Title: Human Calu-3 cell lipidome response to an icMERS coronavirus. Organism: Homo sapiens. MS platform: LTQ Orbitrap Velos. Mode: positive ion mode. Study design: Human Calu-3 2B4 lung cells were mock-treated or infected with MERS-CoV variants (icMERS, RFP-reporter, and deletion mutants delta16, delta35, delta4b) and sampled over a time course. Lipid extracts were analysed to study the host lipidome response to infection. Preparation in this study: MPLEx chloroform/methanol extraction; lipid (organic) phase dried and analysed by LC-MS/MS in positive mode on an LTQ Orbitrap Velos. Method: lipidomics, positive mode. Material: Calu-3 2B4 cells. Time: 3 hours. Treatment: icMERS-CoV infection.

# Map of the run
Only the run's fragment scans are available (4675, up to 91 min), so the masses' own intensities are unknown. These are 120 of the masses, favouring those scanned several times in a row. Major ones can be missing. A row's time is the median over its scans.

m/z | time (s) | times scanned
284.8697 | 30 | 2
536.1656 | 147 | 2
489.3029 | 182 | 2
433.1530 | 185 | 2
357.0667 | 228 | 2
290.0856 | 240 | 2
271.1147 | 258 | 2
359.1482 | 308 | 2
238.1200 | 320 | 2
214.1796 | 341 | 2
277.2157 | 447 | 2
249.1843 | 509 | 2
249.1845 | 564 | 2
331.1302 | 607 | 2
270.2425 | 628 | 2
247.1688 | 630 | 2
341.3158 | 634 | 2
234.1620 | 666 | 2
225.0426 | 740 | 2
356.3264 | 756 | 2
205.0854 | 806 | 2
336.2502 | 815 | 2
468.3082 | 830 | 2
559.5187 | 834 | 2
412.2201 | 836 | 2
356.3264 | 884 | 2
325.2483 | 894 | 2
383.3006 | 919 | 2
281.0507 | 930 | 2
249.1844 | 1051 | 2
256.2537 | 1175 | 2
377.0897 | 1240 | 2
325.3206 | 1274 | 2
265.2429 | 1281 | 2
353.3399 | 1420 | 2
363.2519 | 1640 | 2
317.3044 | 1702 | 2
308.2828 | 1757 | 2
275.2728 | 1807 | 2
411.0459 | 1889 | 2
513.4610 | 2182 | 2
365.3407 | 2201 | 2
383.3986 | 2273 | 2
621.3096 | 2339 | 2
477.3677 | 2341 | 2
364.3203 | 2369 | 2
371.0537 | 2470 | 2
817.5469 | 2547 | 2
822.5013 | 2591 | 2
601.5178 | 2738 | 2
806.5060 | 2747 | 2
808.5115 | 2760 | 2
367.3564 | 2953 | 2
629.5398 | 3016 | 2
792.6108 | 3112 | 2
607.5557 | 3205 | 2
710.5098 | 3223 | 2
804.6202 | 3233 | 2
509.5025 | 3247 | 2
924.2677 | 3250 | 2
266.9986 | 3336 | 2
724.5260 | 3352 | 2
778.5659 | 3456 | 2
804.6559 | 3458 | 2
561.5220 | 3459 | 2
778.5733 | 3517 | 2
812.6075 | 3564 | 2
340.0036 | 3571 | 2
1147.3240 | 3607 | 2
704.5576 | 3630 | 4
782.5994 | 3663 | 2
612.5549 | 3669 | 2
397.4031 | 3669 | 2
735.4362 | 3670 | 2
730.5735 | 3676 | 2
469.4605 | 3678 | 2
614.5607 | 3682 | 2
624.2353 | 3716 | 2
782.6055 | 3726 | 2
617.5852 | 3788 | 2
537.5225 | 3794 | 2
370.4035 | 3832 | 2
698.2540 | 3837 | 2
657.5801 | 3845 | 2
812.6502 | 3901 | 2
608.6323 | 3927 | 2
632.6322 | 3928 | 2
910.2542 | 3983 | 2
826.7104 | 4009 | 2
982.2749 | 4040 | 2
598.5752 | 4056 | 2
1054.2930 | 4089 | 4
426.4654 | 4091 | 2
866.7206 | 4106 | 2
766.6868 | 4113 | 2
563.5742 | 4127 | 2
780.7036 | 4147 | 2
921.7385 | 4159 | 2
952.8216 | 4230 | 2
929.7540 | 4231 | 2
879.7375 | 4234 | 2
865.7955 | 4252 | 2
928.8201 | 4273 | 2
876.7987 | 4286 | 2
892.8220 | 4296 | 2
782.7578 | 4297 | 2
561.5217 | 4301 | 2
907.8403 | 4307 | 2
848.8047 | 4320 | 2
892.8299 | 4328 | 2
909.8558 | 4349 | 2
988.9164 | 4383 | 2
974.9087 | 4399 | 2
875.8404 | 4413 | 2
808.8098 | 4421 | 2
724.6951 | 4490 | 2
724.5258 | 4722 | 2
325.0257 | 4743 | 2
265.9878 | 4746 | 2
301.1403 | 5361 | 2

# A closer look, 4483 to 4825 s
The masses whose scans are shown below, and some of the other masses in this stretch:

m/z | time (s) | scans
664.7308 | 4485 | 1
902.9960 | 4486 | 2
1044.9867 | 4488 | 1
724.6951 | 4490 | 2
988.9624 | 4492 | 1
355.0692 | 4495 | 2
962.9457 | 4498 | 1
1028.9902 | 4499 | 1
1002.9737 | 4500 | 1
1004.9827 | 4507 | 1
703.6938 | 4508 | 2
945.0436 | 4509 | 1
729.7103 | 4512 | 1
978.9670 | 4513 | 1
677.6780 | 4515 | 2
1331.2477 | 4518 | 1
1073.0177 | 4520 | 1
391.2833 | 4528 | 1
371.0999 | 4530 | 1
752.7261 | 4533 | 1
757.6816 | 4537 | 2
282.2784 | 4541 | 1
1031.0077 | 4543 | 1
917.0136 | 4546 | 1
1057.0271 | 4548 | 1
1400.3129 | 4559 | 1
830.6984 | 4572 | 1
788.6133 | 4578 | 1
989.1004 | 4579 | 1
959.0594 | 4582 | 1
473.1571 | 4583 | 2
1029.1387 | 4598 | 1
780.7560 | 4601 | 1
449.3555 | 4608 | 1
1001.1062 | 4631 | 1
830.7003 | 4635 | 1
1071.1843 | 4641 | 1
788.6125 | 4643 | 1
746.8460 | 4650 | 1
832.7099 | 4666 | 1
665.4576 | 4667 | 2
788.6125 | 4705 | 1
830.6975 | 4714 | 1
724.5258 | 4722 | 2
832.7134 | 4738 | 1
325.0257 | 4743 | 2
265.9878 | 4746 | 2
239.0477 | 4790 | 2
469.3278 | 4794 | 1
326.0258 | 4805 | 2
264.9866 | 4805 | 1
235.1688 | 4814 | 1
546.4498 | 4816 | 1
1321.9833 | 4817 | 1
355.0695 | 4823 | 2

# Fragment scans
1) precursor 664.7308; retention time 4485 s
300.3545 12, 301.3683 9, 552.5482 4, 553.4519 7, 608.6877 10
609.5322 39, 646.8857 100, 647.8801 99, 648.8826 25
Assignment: Likely inorganic or metal-containing ion. (p = 0.65)

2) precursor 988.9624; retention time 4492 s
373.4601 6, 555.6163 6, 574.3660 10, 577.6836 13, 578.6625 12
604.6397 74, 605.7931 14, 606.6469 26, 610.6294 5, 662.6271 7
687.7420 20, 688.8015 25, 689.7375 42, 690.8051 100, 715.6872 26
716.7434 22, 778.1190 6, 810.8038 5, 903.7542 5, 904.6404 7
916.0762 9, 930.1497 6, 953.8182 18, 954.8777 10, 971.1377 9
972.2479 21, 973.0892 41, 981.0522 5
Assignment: Ion formula probably C64H126NO5+. This scan alone may not settle the call.

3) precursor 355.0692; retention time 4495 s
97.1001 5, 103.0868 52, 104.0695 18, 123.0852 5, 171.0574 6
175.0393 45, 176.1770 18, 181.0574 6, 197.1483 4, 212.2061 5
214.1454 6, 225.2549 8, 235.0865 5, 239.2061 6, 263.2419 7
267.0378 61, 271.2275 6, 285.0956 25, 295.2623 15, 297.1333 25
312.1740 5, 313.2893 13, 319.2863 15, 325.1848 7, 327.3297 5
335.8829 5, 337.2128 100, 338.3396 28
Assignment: Likely siloxane background ion. This scan alone may not settle the call. (p = 0.93)

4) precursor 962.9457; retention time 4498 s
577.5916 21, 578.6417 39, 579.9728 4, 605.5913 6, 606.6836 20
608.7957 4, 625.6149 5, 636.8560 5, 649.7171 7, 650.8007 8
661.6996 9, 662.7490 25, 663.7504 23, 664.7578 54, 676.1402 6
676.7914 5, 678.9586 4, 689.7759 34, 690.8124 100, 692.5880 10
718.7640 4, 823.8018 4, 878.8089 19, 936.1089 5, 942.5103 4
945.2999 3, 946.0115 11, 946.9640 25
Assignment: Ion formula probably C62H124NO5+. This scan alone may not settle the call.

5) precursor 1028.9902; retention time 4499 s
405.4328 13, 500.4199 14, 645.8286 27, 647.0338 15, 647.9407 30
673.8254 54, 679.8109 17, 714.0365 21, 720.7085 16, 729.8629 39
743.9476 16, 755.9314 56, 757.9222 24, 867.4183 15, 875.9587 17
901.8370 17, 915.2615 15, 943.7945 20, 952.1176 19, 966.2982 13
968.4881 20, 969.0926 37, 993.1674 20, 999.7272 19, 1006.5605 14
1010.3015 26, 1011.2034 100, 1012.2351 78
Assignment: Ion formula probably C67H130NO5+. This scan alone may not settle the call.

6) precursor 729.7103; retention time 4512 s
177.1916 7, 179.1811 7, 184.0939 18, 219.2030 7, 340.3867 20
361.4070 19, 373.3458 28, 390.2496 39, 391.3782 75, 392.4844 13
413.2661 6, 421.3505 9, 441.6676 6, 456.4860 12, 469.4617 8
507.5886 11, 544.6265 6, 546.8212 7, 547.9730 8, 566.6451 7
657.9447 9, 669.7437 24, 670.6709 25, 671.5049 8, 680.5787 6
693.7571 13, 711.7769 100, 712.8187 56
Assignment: Ion formula probably C49H93O3+. This scan alone may not settle the call. Much of the strong signal is not assigned to this ion.

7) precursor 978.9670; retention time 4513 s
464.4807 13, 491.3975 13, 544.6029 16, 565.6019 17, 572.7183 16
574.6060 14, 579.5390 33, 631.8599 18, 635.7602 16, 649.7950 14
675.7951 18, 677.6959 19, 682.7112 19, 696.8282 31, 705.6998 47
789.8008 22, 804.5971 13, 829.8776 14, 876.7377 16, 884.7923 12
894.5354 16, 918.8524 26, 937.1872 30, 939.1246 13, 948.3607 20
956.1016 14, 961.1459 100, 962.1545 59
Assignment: Ion formula probably C63H126NO5+. The selected precursor is its M+2 isotope peak.

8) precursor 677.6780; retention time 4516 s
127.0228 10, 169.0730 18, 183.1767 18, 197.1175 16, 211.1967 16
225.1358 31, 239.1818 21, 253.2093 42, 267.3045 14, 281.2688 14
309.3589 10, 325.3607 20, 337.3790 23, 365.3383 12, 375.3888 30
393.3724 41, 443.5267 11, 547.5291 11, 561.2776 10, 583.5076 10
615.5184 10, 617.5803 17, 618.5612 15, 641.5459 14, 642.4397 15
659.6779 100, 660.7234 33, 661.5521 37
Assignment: Ion formula probably C45H89O3+. This scan alone may not settle the call.

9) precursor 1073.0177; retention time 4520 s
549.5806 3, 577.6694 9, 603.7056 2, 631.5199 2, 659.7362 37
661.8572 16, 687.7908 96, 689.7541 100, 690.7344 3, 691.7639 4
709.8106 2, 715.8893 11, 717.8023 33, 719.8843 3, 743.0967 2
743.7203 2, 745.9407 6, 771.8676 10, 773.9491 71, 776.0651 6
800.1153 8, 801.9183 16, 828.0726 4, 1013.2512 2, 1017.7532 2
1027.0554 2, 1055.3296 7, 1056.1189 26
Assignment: Ion formula probably C69H134NO6+.

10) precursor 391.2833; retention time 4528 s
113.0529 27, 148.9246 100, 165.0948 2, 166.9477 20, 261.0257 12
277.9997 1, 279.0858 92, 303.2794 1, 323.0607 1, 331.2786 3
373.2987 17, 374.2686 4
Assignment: Ion formula probably C24H39O4+. This scan alone may not settle the call. Much of the strong signal is not assigned to this ion.

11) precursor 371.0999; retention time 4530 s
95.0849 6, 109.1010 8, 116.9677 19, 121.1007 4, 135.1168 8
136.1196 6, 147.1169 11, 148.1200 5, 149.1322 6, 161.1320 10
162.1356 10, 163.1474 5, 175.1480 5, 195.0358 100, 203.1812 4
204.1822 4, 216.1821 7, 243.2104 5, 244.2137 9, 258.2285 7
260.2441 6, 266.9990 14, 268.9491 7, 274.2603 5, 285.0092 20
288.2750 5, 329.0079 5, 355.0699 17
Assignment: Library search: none. No confident formula. Fragments with one fitting formula: 163.1474 C12H19+, 161.1320 C12H17+, 149.1322 C11H17+, 147.1169 C11H15+, 135.1168 C10H15+, 109.1010 C8H13+, 95.0849 C7H11+.

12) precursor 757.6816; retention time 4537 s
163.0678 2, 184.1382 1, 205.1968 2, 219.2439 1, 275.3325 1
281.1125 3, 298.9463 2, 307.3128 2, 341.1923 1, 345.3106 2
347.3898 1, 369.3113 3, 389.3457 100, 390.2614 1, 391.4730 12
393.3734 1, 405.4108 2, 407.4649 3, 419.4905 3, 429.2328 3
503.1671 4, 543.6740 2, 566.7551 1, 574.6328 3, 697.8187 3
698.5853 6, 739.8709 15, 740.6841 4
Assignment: Ion formula probably C51H90NaO2+. This ion alone may not settle the call. Much of the strong signal is not assigned to this ion.

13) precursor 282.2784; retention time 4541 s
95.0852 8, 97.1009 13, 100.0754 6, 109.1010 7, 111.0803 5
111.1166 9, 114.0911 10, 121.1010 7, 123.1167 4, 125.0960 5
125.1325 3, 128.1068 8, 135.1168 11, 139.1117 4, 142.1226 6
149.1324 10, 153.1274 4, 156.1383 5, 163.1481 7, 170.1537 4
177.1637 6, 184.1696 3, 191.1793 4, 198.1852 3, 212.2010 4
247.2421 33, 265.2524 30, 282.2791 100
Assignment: A weak lead: FA 18:1 amide, C18H35NO, [M+H]+. (p = 0.61).
Assigned peaks:
- 282.2791: C18H36NO+ (precursor)
- 265.2524: C18H33O+ (loss of NH3)
- 247.2421: C18H31+ (loss of H2O + NH3)
- 212.2010: C13H26NO+ (loss of C5H10)
- 198.1852: C12H24NO+ (loss of C6H12)
- 184.1696: C11H22NO+ (loss of C7H14)
- 170.1537: C10H20NO+
- 156.1383: C9H18NO+
- 153.1274: C10H17O+
- 149.1324: C11H17+
- 142.1226: C8H16NO+
- 139.1117: C9H15O+
- 135.1168: C10H15+
- 128.1068: C7H14NO+
- 125.1325: C9H17+
- 125.0960: C8H13O+
- 123.1167: C9H15+
- 121.1010: C9H13+
- 114.0911: C6H12NO+
- 111.1166: C8H15+
- 111.0803: C7H11O+
- 109.1010: C8H13+
- 100.0754: C5H10NO+
- 97.1009: C7H13+
- 95.0852: C7H11+

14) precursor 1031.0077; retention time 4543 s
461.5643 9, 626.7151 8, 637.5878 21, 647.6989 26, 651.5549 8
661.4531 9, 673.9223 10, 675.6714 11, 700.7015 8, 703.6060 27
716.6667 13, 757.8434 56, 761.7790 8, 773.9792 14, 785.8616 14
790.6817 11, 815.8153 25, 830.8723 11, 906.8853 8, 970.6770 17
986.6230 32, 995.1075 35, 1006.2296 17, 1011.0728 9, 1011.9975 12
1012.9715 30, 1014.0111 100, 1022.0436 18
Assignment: Ion formula probably C67H132NO5+.

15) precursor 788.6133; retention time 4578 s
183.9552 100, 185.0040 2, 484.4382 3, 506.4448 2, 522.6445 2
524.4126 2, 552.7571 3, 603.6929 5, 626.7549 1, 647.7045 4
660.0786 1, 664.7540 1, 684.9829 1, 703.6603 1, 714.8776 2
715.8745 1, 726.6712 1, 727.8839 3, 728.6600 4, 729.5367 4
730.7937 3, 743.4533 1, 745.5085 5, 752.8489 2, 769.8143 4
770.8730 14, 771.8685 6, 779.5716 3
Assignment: Ion formula probably C44H87NO8P+. (p = 0.58)

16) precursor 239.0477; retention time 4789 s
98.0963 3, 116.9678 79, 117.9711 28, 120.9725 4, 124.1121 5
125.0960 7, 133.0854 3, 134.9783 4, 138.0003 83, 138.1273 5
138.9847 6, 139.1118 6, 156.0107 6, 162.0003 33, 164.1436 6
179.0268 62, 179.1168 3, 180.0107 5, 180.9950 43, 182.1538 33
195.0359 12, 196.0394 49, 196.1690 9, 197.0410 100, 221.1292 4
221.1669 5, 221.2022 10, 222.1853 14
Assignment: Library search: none. No confident formula. Mass differences fit C2H4O2 to 179.0268.

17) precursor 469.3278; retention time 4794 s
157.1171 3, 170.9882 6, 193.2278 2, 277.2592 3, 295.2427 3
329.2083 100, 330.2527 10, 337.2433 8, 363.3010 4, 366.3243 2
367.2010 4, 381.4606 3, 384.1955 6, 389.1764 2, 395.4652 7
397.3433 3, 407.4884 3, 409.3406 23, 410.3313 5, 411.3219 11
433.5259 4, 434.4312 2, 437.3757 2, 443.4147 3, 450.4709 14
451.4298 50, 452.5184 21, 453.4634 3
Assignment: Ion formula probably C28H46NaO4+. (p = 0.53).
Assigned peaks:
- 411.3219: C26H44NaO2+ (loss of C2H2O2)
- 329.2083: C19H30NaO3+

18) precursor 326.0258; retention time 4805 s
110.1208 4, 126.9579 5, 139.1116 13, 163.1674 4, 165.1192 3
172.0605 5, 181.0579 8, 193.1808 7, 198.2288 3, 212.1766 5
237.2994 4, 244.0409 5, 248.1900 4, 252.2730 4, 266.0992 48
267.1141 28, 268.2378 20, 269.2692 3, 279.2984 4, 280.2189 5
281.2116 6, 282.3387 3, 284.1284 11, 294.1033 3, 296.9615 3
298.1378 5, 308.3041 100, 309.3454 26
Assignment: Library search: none. No confident formula. Fragments with one fitting formula: 172.0605 C7H10NO4+.

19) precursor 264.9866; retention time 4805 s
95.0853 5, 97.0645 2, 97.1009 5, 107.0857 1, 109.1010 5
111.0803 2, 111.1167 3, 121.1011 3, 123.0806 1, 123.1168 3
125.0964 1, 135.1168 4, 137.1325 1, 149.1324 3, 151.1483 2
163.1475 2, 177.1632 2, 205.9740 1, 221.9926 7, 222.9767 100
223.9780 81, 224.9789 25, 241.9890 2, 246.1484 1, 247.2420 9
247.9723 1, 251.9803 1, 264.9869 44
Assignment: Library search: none. No confident formula. Mass differences fit C2H2O to 222.9767.

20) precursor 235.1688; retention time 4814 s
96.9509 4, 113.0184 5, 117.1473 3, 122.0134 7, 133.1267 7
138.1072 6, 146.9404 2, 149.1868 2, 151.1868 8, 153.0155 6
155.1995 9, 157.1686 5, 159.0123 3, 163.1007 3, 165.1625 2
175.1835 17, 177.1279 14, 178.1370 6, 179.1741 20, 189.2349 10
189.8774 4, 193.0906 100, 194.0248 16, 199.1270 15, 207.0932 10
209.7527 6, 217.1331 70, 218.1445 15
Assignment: Ion formula probably C15H23O2+. This scan alone may not settle the call. Much of the strong signal is not assigned to this ion.

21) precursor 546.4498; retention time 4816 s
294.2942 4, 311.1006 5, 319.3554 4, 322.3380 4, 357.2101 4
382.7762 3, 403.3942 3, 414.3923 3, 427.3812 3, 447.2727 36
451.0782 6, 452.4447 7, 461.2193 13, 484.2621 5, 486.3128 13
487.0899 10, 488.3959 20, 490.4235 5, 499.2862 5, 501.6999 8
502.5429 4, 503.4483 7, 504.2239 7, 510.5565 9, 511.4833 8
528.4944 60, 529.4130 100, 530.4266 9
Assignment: Ion formula probably C34H60NO4+. This scan alone may not settle the call. Much of the strong signal is not assigned to this ion.

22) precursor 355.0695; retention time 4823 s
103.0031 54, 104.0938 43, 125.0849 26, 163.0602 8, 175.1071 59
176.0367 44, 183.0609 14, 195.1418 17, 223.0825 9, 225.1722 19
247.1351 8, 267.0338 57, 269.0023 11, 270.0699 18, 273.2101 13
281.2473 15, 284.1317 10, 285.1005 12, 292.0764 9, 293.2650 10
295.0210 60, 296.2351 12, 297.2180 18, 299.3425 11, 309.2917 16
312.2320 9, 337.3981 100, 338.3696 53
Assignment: Likely siloxane background ion. This scan alone may not settle the call. (p = 0.93)

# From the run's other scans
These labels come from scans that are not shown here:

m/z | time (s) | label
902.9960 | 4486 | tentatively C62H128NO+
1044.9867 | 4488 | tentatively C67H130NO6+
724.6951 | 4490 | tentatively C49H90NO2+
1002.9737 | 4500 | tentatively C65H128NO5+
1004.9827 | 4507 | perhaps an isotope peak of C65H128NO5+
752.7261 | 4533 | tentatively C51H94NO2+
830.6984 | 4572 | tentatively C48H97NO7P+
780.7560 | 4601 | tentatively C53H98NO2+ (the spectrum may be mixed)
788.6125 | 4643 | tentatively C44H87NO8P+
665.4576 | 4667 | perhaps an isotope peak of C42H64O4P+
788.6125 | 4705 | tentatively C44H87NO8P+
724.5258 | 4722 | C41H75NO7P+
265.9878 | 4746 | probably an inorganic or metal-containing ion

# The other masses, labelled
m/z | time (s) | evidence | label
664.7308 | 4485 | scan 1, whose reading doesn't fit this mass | unknown
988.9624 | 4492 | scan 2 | tentatively C64H126NO5+
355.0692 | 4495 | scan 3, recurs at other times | probably a siloxane background ion (perhaps background, or a peak's tail)
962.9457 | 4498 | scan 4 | tentatively C62H124NO5+
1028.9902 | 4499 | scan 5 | tentatively C67H130NO5+
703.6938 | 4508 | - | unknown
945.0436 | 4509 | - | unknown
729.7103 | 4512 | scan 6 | tentatively C49H93O3+ (the spectrum may be mixed)
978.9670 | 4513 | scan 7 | perhaps an isotope peak of C63H126NO5+
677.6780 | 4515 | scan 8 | tentatively C45H89O3+
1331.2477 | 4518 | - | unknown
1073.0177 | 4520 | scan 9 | tentatively C69H134NO6+
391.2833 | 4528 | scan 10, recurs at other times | tentatively C24H39O4+ (the spectrum may be mixed) (perhaps background, or a peak's tail)
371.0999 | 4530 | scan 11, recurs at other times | unknown (perhaps background, or a peak's tail)
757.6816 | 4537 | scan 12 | tentatively C51H90NaO2+ (the spectrum may be mixed)
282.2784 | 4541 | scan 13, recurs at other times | tentatively FA 18:1 amide, C18H35NO [M+H]+, usually a lab contaminant (perhaps background, or a peak's tail)
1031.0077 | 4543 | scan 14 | tentatively C67H132NO5+
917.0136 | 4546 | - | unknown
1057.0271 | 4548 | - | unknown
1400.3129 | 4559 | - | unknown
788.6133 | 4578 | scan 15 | tentatively C44H87NO8P+
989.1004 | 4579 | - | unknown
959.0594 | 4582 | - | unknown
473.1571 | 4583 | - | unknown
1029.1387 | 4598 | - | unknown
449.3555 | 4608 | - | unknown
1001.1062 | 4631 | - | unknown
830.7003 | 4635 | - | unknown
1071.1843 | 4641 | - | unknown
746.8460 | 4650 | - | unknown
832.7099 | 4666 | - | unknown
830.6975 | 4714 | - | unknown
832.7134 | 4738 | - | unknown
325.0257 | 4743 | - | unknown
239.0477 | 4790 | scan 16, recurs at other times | unknown (perhaps background, or a peak's tail)
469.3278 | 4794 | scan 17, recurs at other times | tentatively C28H46NaO4+ (perhaps background, or a peak's tail)
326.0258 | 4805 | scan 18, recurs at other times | unknown (perhaps background, or a peak's tail)
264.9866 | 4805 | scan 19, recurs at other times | unknown (perhaps background, or a peak's tail)
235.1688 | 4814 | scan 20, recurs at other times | tentatively C15H23O2+ (the spectrum may be mixed) (perhaps background, or a peak's tail)
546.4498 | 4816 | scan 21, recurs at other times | tentatively C34H60NO4+ (the spectrum may be mixed) (perhaps background, or a peak's tail)
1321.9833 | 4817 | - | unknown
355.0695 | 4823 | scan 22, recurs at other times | probably a siloxane background ion (perhaps background, or a peak's tail)